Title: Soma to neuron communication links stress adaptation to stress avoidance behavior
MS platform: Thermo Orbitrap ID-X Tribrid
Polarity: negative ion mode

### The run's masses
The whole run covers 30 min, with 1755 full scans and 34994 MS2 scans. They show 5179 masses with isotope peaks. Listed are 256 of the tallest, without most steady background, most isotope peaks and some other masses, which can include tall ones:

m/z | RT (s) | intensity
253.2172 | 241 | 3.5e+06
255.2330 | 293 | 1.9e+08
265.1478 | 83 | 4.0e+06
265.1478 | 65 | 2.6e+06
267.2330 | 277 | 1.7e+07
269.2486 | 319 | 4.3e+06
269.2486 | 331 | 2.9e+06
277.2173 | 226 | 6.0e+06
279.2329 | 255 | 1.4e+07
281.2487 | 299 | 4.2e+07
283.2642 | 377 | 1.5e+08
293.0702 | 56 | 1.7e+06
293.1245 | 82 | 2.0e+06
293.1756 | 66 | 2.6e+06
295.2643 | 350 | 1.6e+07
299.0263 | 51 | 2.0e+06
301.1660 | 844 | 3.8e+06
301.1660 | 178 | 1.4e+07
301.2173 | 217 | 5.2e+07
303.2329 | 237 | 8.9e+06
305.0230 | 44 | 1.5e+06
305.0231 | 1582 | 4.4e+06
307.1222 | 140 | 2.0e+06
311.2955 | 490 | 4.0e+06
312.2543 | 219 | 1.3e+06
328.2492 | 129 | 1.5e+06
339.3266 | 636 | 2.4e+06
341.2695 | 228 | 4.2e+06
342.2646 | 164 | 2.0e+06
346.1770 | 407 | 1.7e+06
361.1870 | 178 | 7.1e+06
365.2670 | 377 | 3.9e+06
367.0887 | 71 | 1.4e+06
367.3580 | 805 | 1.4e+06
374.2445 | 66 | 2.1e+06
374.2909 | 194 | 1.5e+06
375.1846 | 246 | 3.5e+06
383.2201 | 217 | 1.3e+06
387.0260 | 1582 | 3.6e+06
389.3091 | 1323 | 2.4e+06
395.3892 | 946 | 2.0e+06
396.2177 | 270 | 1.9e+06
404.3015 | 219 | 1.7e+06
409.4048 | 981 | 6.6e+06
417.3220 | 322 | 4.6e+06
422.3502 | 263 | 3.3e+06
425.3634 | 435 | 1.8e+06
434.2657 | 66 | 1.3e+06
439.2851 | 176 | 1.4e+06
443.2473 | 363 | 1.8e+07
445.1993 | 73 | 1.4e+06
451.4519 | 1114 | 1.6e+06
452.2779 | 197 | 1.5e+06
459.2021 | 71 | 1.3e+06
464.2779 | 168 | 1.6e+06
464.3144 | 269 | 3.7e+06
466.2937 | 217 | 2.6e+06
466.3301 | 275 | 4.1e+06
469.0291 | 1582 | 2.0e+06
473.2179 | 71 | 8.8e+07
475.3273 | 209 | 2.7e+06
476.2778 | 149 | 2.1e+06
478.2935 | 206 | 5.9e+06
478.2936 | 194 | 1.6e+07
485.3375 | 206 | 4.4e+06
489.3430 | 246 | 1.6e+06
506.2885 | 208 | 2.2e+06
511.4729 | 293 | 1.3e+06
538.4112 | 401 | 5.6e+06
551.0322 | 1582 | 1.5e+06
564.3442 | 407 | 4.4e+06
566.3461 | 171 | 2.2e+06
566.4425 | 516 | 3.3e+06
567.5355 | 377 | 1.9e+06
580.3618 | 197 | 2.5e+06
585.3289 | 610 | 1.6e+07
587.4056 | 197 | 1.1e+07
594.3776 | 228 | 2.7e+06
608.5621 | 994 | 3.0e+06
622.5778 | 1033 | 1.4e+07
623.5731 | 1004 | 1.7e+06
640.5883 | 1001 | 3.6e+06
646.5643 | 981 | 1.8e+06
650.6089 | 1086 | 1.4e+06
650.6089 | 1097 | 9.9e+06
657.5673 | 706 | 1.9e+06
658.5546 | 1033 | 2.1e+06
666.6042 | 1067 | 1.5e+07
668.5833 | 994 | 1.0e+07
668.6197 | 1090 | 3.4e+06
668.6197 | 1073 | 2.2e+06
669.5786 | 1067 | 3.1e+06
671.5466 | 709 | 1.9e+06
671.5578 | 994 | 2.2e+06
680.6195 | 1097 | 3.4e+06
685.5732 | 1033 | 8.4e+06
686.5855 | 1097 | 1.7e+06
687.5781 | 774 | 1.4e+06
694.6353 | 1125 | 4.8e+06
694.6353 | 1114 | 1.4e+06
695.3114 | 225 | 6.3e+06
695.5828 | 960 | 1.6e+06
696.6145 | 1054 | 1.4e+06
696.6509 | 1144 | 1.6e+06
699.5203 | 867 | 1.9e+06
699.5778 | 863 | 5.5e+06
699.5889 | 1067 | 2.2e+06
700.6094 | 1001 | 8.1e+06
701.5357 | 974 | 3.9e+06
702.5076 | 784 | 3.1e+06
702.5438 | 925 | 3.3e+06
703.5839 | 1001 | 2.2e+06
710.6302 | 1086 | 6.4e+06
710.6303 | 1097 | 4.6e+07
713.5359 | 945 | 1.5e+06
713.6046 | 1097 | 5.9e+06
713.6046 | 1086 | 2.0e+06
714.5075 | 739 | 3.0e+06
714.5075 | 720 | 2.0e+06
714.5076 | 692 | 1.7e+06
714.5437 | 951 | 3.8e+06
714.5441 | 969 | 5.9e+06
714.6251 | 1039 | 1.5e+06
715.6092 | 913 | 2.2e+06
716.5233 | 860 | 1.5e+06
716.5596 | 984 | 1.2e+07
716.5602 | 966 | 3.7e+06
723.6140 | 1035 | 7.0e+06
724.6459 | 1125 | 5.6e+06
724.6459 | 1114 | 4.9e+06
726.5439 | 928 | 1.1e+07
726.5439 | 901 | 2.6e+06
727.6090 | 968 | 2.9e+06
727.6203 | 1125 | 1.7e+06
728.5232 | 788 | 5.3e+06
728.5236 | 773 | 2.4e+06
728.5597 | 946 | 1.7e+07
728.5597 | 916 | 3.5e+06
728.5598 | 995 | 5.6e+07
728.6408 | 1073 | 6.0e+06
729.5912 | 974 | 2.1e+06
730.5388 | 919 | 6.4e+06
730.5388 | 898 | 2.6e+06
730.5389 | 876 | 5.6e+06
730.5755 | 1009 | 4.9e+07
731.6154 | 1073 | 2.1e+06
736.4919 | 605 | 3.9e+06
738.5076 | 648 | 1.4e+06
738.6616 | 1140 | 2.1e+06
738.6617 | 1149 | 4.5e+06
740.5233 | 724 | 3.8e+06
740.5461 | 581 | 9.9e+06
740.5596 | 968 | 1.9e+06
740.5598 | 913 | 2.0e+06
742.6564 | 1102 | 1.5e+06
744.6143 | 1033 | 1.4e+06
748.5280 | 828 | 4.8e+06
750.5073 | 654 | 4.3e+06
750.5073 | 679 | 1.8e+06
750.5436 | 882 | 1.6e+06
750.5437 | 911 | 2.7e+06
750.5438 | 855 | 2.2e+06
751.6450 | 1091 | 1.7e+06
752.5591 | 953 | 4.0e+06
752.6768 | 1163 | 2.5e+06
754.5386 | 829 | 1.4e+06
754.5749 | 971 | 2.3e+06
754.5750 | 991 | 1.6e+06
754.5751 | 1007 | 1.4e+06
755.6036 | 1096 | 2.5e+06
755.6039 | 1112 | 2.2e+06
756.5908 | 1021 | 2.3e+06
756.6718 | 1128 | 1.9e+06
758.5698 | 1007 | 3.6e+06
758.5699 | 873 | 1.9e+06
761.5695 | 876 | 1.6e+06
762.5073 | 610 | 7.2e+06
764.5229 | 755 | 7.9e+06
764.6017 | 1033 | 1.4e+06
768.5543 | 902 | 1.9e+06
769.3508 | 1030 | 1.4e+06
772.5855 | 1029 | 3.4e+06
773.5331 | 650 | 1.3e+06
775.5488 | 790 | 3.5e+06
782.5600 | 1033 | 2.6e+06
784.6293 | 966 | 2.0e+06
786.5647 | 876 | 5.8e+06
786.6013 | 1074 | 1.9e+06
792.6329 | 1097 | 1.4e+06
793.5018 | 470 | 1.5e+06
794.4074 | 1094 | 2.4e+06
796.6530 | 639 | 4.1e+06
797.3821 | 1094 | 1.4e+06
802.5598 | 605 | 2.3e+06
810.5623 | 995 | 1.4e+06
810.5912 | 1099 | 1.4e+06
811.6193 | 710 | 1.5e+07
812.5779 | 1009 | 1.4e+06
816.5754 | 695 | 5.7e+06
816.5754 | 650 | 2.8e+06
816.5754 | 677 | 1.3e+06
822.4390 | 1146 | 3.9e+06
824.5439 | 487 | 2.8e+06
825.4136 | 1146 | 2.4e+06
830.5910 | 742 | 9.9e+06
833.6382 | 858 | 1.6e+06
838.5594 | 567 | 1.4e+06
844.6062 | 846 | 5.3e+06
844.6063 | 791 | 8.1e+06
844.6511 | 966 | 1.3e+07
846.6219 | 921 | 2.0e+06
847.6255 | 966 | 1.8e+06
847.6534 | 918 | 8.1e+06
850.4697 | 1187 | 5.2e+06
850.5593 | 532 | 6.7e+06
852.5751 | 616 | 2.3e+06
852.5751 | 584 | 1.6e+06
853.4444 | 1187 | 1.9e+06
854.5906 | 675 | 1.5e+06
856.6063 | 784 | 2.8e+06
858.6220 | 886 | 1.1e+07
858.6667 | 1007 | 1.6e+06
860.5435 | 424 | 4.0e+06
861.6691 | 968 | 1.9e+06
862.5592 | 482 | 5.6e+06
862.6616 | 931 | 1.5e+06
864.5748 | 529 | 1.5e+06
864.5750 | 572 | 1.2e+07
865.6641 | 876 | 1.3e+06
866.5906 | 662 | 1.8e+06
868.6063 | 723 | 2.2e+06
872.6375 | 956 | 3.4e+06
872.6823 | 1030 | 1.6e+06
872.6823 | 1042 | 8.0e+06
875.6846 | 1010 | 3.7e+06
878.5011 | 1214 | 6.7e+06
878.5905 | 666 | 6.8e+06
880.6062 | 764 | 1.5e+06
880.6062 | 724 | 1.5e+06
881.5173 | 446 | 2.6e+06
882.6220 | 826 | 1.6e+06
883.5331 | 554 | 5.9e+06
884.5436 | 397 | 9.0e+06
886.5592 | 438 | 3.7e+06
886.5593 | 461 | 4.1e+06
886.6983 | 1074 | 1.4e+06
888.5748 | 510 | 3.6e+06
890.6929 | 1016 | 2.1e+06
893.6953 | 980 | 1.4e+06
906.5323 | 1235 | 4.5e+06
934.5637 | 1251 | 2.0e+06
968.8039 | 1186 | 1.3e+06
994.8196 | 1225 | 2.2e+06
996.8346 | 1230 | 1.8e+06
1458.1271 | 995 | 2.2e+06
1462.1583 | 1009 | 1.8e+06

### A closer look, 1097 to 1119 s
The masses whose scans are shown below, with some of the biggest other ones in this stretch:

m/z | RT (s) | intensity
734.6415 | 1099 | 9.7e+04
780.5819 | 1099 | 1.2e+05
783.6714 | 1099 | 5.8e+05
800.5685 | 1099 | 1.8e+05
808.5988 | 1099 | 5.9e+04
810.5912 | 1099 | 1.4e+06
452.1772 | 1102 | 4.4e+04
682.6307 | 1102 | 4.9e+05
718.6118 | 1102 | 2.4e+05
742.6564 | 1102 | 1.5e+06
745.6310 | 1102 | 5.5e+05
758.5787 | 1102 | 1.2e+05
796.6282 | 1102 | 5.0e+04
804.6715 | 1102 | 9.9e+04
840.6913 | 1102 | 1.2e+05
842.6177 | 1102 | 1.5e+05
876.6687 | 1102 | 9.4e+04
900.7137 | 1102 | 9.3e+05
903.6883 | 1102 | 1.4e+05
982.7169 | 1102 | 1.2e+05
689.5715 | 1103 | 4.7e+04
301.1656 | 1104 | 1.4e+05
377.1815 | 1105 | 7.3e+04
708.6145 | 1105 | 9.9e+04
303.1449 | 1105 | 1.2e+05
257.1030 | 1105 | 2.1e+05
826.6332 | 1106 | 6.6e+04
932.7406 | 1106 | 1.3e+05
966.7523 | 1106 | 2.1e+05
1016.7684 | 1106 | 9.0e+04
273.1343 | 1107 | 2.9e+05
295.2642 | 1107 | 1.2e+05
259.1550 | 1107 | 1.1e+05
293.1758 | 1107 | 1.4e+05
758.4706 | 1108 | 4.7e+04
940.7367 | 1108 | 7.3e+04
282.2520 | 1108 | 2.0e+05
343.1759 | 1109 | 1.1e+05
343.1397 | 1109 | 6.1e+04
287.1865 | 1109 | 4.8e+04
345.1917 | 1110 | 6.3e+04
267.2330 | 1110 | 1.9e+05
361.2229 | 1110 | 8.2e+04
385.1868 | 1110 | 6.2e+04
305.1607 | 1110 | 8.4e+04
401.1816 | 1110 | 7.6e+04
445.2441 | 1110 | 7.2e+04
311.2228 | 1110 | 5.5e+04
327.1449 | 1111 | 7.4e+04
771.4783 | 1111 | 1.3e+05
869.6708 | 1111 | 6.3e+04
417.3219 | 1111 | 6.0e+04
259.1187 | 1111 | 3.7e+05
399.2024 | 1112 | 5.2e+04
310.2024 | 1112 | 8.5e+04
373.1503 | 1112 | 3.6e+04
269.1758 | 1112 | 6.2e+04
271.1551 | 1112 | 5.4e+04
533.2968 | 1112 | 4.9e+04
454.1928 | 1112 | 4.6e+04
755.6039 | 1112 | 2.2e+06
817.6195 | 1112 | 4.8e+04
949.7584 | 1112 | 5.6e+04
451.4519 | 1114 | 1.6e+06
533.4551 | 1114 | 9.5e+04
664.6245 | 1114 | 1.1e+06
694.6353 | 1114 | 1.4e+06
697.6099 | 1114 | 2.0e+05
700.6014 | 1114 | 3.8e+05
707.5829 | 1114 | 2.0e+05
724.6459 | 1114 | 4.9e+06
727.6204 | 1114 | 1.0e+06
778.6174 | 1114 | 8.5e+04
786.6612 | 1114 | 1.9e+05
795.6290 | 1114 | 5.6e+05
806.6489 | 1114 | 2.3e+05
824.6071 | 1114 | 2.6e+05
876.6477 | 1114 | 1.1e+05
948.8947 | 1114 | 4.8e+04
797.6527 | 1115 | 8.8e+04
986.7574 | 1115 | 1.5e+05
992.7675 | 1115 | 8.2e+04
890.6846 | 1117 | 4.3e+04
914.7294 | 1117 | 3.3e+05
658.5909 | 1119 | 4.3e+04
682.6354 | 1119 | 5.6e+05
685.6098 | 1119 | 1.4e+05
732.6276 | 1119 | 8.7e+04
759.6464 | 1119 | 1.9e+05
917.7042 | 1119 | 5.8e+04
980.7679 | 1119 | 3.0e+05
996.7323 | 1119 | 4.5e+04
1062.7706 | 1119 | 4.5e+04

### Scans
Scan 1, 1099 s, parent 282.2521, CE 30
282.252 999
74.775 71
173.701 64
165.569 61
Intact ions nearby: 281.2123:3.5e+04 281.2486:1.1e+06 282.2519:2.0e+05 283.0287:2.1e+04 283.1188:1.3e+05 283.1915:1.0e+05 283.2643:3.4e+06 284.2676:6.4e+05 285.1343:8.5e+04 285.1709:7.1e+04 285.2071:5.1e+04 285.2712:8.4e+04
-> Tentative composition C18H33O2-. What was isolated is the M+1 isotope of that ion.

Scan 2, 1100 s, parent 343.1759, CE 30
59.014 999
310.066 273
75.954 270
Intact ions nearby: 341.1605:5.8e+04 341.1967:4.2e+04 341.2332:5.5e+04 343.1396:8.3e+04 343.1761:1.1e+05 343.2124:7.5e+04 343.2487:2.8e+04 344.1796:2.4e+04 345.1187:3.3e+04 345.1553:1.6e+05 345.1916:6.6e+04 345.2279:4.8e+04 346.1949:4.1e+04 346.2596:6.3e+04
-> Composition C17H27O7-; not identified further.
Peak formulas, by exact mass: m/z 59.014 C2H3O2-

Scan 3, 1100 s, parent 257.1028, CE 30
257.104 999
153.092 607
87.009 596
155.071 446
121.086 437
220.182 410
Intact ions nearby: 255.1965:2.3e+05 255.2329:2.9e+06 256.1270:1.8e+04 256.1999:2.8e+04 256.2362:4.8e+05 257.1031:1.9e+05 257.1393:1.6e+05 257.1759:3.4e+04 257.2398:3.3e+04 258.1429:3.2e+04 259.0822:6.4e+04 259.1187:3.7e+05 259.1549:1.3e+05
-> Composition C12H17O6-; not identified further.
Peak formulas, by exact mass: m/z 87.009 C3H3O3-; m/z 153.092 C9H13O2-; m/z 155.071 C8H11O3-; m/z 257.104 precursor

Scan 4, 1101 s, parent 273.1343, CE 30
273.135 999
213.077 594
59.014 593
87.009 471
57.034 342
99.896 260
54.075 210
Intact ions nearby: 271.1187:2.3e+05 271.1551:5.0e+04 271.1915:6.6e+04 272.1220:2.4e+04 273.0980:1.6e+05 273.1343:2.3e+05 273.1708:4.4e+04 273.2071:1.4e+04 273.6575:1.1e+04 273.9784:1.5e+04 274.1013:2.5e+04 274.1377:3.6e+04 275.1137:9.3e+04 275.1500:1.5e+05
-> Composition C13H21O6-; not identified further.
Peak formulas, by exact mass: m/z 57.034 C3H5O-; m/z 59.014 C2H3O2-; m/z 87.009 C3H3O3-; m/z 213.077 C10H13O5- loss of C3H8O; m/z 273.135 precursor

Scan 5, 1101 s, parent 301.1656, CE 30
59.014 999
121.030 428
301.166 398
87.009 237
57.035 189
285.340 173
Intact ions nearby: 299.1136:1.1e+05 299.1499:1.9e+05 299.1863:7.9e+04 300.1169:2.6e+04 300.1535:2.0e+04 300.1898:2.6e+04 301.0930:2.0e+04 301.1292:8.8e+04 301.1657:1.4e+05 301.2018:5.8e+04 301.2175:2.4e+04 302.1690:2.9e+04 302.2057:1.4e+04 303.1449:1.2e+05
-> Composition C15H25O6-; not identified further.
Peak formulas, by exact mass: m/z 57.035 C3H5O-; m/z 59.014 C2H3O2-; m/z 87.009 C3H3O3-; m/z 121.030 C7H5O2-; m/z 301.166 precursor

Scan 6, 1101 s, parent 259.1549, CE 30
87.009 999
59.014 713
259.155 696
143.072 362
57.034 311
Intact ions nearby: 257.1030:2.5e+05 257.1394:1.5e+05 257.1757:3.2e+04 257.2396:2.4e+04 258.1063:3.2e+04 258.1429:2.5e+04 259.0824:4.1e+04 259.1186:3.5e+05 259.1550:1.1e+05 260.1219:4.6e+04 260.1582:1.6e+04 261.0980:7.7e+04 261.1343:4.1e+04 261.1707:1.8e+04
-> Composition C13H23O5-; not identified further.
Peak formulas, by exact mass: m/z 57.034 C3H5O-; m/z 59.014 C2H3O2-; m/z 87.009 C3H3O3-; m/z 143.072 C7H11O3-; m/z 259.155 precursor

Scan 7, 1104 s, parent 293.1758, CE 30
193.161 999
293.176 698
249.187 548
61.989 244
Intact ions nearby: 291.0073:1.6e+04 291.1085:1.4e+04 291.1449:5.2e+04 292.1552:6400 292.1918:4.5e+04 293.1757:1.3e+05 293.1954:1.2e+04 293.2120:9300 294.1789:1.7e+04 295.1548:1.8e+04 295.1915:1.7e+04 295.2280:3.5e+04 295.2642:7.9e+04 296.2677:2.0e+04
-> Composition C17H25O4-; not identified further.
Peak formulas, by exact mass: m/z 193.161 C13H21O-; m/z 249.187 C16H25O2- loss of CO2; m/z 293.176 precursor

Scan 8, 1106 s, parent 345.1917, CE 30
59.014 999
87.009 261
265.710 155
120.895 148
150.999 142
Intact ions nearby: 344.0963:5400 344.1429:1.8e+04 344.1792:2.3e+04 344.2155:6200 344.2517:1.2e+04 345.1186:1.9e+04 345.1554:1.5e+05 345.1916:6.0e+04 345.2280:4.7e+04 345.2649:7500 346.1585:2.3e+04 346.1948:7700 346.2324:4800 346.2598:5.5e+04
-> Tentative composition C17H29O7-. The spectrum may be mixed.
Peak formulas, by exact mass: m/z 59.014 C2H3O2-; m/z 87.009 C3H3O3-

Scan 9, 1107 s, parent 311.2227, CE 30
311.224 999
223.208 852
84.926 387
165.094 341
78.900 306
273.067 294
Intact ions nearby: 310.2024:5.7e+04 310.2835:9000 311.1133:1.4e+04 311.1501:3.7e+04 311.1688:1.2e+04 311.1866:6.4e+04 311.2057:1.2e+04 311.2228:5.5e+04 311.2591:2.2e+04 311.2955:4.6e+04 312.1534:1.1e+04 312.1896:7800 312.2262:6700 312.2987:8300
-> Composition C18H31O4-; not identified further. A better scan would help confirm this. The spectrum may be mixed.

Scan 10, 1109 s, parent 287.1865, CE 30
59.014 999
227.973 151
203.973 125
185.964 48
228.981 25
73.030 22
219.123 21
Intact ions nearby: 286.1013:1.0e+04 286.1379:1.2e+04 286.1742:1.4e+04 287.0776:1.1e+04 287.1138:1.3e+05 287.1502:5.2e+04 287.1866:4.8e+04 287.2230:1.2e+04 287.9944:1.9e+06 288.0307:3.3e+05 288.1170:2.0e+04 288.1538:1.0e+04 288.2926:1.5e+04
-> Tentative composition C15H27O5-. Another ion of the same compound would help confirm this. The spectrum may be mixed.
Peak formulas, by exact mass: m/z 59.014 C2H3O2-

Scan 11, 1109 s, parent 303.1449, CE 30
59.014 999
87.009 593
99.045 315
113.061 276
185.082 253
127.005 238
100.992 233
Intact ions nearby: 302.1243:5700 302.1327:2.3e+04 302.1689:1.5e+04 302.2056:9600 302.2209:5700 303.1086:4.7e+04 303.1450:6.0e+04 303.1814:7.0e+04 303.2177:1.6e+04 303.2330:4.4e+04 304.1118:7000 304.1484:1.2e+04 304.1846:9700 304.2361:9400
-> Composition C14H23O7-; not identified further.
Peak formulas, by exact mass: m/z 59.014 C2H3O2-; m/z 87.009 C3H3O3-; m/z 99.045 C5H7O2-; m/z 113.061 C6H9O2-; m/z 185.082 C9H13O4-

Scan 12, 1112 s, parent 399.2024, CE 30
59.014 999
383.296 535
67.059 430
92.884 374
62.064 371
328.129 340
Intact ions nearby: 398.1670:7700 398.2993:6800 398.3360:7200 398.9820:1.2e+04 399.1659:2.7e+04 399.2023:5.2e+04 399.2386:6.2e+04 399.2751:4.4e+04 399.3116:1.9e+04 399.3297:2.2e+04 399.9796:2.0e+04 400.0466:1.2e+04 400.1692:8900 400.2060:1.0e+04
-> Tentative composition C20H31O8-. A better scan would help confirm this. Much of the strong signal is not assigned to this ion. The spectrum may be mixed.

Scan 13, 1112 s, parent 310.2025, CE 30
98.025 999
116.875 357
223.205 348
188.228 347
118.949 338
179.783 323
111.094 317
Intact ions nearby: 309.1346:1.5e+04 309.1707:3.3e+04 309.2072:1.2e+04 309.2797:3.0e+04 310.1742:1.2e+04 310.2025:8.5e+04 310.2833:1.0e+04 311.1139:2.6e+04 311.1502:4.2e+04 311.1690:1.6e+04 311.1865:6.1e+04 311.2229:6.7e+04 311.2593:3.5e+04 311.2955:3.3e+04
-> Tentative composition C17H28NO4-. A better scan would help confirm this. Much of the strong signal is not assigned to this ion.

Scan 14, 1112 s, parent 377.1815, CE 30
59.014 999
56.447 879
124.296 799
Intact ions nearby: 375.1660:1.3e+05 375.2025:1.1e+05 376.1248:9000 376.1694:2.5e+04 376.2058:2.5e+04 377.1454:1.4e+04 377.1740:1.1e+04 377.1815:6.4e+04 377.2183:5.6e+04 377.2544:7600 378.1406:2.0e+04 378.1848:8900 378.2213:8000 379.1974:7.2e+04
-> Tentative composition C17H29O9-. A better scan would help confirm this. Much of the strong signal is not assigned to this ion. The spectrum may be mixed.

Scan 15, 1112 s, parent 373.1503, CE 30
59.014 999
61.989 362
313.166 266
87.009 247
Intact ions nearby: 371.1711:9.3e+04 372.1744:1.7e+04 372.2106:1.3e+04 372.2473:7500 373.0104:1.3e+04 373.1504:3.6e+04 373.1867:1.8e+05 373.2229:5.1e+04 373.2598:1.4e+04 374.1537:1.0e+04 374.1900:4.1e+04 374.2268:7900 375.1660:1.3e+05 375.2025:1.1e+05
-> Tentative composition C17H25O9-. The spectrum may be mixed.
Peak formulas, by exact mass: m/z 59.014 C2H3O2-; m/z 87.009 C3H3O3-

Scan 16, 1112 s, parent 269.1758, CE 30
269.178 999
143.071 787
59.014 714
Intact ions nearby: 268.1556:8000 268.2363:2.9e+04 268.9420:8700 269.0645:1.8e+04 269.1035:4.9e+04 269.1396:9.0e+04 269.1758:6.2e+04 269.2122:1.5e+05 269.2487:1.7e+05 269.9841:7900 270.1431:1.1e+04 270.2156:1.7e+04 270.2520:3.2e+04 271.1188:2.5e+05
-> Composition C15H25O4-; not identified further.
Peak formulas, by exact mass: m/z 59.014 C2H3O2-; m/z 143.071 C7H11O3-; m/z 269.178 precursor

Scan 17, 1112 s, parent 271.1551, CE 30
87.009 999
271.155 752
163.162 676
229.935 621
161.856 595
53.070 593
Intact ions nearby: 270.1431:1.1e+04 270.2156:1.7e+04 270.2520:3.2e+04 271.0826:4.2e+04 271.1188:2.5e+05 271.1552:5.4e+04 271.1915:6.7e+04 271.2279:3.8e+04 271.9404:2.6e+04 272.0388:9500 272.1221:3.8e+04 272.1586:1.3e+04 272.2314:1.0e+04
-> Tentative composition C14H23O5-. A better scan would help confirm this. The spectrum may be mixed.

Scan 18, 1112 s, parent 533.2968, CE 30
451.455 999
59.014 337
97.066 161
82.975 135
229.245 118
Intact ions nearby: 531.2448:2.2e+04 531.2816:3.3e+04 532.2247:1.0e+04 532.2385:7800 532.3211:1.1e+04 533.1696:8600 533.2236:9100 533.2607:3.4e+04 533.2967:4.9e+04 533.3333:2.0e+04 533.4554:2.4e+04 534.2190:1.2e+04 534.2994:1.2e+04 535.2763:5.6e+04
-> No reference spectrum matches. No formula scored well. The spectrum may be mixed.

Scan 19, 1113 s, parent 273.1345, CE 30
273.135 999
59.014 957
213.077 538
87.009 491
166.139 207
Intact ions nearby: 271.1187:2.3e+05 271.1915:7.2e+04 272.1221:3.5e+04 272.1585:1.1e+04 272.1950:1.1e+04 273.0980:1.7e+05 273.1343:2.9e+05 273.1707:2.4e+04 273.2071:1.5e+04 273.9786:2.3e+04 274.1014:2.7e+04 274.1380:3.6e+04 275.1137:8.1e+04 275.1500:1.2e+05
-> Composition C13H21O6-; not identified further.
Peak formulas, by exact mass: m/z 59.014 C2H3O2-; m/z 87.009 C3H3O3-; m/z 213.077 C10H13O5- loss of C3H8O; m/z 273.135 precursor

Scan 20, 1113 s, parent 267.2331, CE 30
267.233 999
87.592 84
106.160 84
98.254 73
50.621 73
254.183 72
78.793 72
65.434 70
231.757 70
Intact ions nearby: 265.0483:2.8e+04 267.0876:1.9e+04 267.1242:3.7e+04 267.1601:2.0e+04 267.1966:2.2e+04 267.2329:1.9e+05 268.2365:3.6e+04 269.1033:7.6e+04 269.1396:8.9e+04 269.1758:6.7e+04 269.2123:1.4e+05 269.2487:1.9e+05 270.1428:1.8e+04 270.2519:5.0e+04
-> Composition C17H31O2-; not identified further. A better scan would help confirm this.

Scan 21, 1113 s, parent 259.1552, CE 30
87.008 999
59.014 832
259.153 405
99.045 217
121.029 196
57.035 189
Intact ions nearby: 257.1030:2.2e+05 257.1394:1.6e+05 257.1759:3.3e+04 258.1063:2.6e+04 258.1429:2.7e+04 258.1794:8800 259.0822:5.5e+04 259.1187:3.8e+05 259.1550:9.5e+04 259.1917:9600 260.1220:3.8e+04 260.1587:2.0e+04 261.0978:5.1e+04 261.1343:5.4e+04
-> Composition C13H23O5-; not identified further.
Peak formulas, by exact mass: m/z 57.035 C3H5O-; m/z 59.014 C2H3O2-; m/z 87.008 C3H3O3-; m/z 99.045 C5H7O2-; m/z 121.029 C7H5O2-; m/z 259.153 precursor

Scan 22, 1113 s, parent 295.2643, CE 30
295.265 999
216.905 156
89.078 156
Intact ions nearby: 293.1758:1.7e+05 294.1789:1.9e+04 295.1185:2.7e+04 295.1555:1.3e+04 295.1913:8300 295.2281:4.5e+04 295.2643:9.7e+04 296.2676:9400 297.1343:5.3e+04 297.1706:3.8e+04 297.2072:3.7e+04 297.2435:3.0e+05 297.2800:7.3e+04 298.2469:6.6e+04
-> Tentative composition C19H35O2-. Possibly formed in the source.

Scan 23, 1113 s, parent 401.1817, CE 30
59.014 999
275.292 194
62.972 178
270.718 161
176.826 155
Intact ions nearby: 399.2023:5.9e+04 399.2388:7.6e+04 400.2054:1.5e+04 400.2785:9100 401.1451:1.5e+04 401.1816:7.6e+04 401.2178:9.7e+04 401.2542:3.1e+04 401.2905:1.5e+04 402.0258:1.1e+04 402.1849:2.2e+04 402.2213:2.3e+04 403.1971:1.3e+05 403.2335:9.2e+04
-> Tentative composition C19H29O9-. A better scan would help confirm this. The spectrum may be mixed.
Peak formulas, by exact mass: m/z 59.014 C2H3O2-

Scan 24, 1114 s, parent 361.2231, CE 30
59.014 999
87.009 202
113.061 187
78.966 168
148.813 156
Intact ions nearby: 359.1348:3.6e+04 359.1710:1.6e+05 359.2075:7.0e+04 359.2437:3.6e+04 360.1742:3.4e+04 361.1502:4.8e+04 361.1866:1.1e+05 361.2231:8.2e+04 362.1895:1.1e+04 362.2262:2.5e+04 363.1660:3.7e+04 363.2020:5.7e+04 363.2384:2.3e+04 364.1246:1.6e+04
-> Composition C18H33O7-; not identified further.
Peak formulas, by exact mass: m/z 59.014 C2H3O2-; m/z 87.009 C3H3O3-; m/z 113.061 C6H9O2-

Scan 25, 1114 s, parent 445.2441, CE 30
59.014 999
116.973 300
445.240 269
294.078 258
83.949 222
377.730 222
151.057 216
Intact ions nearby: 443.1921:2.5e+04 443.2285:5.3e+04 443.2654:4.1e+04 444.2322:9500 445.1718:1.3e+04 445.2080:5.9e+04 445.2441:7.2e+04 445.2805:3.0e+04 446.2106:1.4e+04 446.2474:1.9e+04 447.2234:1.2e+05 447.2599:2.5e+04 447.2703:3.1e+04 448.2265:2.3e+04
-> Tentative composition C22H37O9-. A better scan would help confirm this. The spectrum may be mixed.

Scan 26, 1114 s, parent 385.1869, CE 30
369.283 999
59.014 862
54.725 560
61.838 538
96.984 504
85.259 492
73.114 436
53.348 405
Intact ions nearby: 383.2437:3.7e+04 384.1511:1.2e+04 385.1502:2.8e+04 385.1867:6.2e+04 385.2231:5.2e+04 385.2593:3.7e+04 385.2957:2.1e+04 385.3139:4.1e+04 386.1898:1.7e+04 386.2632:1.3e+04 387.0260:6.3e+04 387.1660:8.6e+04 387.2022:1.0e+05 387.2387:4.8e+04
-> Tentative composition C19H29O8-. A better scan would help confirm this. Much of the strong signal is not assigned to this ion. The spectrum may be mixed.

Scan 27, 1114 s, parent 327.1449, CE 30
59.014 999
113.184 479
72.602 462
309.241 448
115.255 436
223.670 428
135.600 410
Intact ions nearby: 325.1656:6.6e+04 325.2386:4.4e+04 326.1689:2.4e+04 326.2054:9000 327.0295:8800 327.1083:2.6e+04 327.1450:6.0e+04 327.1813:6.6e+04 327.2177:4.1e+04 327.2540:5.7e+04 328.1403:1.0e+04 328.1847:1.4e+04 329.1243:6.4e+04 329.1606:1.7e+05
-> Composition C16H23O7-; not identified further. A better scan would help confirm this. Much of the strong signal is not assigned to this ion. The spectrum may be mixed.

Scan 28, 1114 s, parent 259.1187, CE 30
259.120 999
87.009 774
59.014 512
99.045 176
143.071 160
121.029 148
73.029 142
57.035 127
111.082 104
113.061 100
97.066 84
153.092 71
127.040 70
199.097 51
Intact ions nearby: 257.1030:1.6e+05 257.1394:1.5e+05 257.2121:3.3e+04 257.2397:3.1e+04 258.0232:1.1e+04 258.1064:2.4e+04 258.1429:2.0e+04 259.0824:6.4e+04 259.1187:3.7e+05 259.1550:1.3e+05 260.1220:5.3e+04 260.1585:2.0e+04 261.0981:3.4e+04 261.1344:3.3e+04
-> Composition C12H19O6-; not identified further.
Peak formulas, by exact mass: m/z 57.035 C3H5O-; m/z 59.014 C2H3O2-; m/z 73.029 C3H5O2-; m/z 87.009 C3H3O3-; m/z 97.066 C6H9O-; m/z 99.045 C5H7O2-; m/z 111.082 C7H11O-; m/z 113.061 C6H9O2-; m/z 121.029 C7H5O2-; m/z 127.040 C6H7O3-; m/z 143.071 C7H11O3-; m/z 153.092 C9H13O2-; m/z 199.097 C10H15O4- loss of C2H4O2; m/z 259.120 precursor

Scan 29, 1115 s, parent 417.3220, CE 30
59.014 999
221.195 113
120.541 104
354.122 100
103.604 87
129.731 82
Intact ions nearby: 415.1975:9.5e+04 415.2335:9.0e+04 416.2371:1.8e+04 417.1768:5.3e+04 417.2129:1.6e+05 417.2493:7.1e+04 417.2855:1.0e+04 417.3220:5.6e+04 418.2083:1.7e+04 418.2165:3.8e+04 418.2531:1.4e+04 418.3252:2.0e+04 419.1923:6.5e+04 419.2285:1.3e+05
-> Composition C23H45O6-; not identified further. The spectrum may be mixed.
Peak formulas, by exact mass: m/z 59.014 C2H3O2-

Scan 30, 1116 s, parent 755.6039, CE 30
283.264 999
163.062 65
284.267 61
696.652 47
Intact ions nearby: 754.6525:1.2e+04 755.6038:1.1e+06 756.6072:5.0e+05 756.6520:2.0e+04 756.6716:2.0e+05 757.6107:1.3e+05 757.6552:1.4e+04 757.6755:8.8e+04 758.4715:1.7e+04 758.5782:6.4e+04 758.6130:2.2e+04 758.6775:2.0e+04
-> Tentative composition C44H83O9-. A better scan would help confirm this.
Peak formulas, by exact mass: m/z 163.062 C6H11O5-; m/z 283.264 C18H35O2-

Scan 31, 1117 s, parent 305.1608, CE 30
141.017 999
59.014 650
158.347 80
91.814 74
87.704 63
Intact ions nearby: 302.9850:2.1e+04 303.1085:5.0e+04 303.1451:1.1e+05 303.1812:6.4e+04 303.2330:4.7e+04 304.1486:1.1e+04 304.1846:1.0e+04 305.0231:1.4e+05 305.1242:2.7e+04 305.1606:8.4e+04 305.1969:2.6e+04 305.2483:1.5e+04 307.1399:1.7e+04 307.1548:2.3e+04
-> Tentative composition C14H25O7-. A better scan would help confirm this. Much of the strong signal is not assigned to this ion. The spectrum may be mixed.

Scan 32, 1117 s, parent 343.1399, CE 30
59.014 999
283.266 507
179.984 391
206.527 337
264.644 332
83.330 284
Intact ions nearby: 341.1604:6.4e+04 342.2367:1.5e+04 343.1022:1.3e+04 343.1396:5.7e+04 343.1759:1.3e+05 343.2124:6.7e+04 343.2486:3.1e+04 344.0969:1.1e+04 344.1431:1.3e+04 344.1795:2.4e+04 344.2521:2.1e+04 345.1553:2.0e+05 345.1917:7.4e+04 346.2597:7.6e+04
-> Tentative composition C16H23O8-. A better scan would help confirm this. Much of the strong signal is not assigned to this ion. The spectrum may be mixed.

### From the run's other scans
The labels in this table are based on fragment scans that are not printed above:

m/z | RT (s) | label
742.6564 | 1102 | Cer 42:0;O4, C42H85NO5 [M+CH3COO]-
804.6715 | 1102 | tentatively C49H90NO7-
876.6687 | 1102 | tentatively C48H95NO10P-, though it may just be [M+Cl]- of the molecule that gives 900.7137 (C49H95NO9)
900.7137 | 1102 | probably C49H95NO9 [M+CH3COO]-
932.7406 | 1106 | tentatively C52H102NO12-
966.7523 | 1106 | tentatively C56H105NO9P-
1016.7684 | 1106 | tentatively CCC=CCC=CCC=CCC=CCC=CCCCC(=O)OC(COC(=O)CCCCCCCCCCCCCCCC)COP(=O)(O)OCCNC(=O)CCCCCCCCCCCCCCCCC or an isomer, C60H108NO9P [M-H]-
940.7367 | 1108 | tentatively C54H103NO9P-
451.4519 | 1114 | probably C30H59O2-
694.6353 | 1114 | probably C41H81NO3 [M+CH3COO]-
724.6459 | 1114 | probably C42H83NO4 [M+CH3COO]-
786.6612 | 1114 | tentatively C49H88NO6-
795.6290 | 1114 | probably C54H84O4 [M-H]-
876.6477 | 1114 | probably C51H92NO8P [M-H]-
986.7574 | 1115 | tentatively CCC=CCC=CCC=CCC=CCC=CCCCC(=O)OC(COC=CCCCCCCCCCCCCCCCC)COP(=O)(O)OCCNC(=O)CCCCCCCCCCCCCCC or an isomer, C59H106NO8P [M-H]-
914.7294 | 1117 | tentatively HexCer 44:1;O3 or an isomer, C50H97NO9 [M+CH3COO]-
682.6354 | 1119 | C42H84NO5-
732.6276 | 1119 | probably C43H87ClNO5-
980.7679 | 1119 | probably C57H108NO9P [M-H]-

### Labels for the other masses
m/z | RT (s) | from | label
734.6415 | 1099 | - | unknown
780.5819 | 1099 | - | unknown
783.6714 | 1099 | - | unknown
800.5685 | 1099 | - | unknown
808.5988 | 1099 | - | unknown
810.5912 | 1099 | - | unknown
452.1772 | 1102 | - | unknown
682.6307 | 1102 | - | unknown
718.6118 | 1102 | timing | probably [M+Cl]- of the molecule that gives 742.6564 (Cer 42:0;O4)
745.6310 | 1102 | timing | probably [M+NO3]- of the molecule that gives 742.6564 (Cer 42:0;O4)
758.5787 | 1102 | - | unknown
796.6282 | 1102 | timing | probably [M+CF3COO]- of the molecule that gives 742.6564 (Cer 42:0;O4)
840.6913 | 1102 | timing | probably [M-H]- of the molecule that gives 900.7137 (C49H95NO9)
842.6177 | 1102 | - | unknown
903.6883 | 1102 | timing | probably [M+NO3]- of the molecule that gives 900.7137 (C49H95NO9)
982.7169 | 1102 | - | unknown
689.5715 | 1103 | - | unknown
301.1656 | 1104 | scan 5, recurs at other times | C15H25O6- (perhaps background, or a peak's tail)
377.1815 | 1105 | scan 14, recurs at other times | tentatively C17H29O9- (the spectrum may be mixed) (perhaps background, or a peak's tail)
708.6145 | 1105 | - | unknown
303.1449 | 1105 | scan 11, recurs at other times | C14H23O7- (perhaps background, or a peak's tail)
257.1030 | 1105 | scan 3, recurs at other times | C12H17O6- (perhaps background, or a peak's tail)
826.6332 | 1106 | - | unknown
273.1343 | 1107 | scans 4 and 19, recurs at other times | C13H21O6- (perhaps background, or a peak's tail)
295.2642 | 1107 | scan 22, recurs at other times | tentatively C19H35O2- (perhaps background, or a peak's tail)
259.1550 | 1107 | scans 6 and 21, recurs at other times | C13H23O5- (perhaps background, or a peak's tail)
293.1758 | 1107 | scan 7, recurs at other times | C17H25O4- (perhaps background, or a peak's tail)
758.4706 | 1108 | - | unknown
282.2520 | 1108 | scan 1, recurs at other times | perhaps an isotope peak of C18H33O2- (perhaps background, or a peak's tail)
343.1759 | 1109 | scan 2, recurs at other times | C17H27O7- (perhaps background, or a peak's tail)
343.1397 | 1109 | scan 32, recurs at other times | tentatively C16H23O8- (the spectrum may be mixed) (perhaps background, or a peak's tail)
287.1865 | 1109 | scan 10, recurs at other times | tentatively C15H27O5- (the spectrum may be mixed) (perhaps background, or a peak's tail)
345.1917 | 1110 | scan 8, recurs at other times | tentatively C17H29O7- (the spectrum may be mixed) (perhaps background, or a peak's tail)
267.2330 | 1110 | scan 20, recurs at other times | probably C17H31O2- (perhaps background, or a peak's tail)
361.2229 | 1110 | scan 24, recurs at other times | C18H33O7- (perhaps background, or a peak's tail)
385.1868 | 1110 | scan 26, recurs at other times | tentatively C19H29O8- (the spectrum may be mixed) (perhaps background, or a peak's tail)
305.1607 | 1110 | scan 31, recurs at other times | tentatively C14H25O7- (the spectrum may be mixed) (perhaps background, or a peak's tail)
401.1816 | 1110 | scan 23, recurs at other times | tentatively C19H29O9- (the spectrum may be mixed) (perhaps background, or a peak's tail)
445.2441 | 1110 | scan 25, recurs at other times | tentatively C22H37O9- (the spectrum may be mixed) (perhaps background, or a peak's tail)
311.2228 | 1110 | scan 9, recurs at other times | probably C18H31O4- (the spectrum may be mixed) (perhaps background, or a peak's tail)
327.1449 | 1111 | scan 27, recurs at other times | probably C16H23O7- (the spectrum may be mixed) (perhaps background, or a peak's tail)
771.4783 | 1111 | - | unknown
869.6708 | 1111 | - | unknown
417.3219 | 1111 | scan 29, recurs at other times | C23H45O6- (the spectrum may be mixed) (perhaps background, or a peak's tail)
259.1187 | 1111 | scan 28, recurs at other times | C12H19O6- (perhaps background, or a peak's tail)
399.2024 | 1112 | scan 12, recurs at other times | tentatively C20H31O8- (the spectrum may be mixed) (perhaps background, or a peak's tail)
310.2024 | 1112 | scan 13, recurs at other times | tentatively C17H28NO4- (the spectrum may be mixed) (perhaps background, or a peak's tail)
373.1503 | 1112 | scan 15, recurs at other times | tentatively C17H25O9- (the spectrum may be mixed) (perhaps background, or a peak's tail)
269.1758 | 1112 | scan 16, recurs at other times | C15H25O4- (perhaps background, or a peak's tail)
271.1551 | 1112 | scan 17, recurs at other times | tentatively C14H23O5- (the spectrum may be mixed) (perhaps background, or a peak's tail)
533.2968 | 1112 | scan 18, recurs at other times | unknown (perhaps background, or a peak's tail)
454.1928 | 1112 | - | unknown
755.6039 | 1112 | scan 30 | tentatively C44H83O9-
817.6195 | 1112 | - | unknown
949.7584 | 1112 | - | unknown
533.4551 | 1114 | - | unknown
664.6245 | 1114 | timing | probably [M-H]- of the molecule that gives 724.6459 (C42H83NO4)
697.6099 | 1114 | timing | probably [M+NO3]- of the molecule that gives 694.6353 (C41H81NO3)
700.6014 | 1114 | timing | probably [M+Cl]- of the molecule that gives 724.6459 (C42H83NO4)
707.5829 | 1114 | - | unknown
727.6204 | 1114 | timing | probably [M+NO3]- of the molecule that gives 724.6459 (C42H83NO4)
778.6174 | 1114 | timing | probably [M+CF3COO]- of the molecule that gives 724.6459 (C42H83NO4)
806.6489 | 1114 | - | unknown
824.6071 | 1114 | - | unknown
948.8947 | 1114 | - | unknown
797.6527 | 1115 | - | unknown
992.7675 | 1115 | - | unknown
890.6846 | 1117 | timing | probably [M+Cl]- of the molecule that gives 914.7294 (tentatively HexCer 44:1;O3 or an isomer)
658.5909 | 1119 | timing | probably [M+Cl]- of the molecule that gives 682.6354 (C40H81NO3)
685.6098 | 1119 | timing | probably [M+NO3]- of the molecule that gives 682.6354 (C40H81NO3)
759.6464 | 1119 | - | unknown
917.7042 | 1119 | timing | probably [M+NO3]- of the molecule that gives 914.7294 (tentatively HexCer 44:1;O3 or an isomer)
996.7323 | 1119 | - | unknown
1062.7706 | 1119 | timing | probably [M-H+CH3COONa]- of the molecule that gives 980.7679 (C57H108NO9P)

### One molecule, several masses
- At 1102 s, 4 masses probably come from one molecule, Cer 42:0;O4 (C42H85NO5): 742.6564 [M+CH3COO]-, 718.6118 [M+Cl]-, 745.6310 [M+NO3]- and 796.6282 [M+CF3COO]-.
- At 1102 s, 3 masses probably come from one molecule, C49H95NO9: 900.7137 [M+CH3COO]-, 840.6913 [M-H]- and 903.6883 [M+NO3]-.
- At 1114 s, 5 masses probably come from one molecule, C42H83NO4: 724.6459 [M+CH3COO]-, 664.6245 [M-H]-, 700.6014 [M+Cl]-, 727.6204 [M+NO3]- and 778.6174 [M+CF3COO]-.
- At 1114 s, 2 masses probably come from one molecule, C41H81NO3: 694.6353 [M+CH3COO]- and 697.6099 [M+NO3]-.
- At 1117 s, 3 masses probably come from one molecule, tentatively HexCer 44:1;O3 or an isomer (C50H97NO9): 914.7294 [M+CH3COO]-, 890.6846 [M+Cl]- and 917.7042 [M+NO3]-.
- At 1119 s, 2 masses probably come from one molecule, C57H108NO9P: 980.7679 [M-H]- and 1062.7706 [M-H+CH3COONa]-.
- At 1119 s, 3 masses probably come from one molecule, C40H81NO3: 682.6354 [M+CH3COO]-, 658.5909 [M+Cl]- and 685.6098 [M+NO3]-.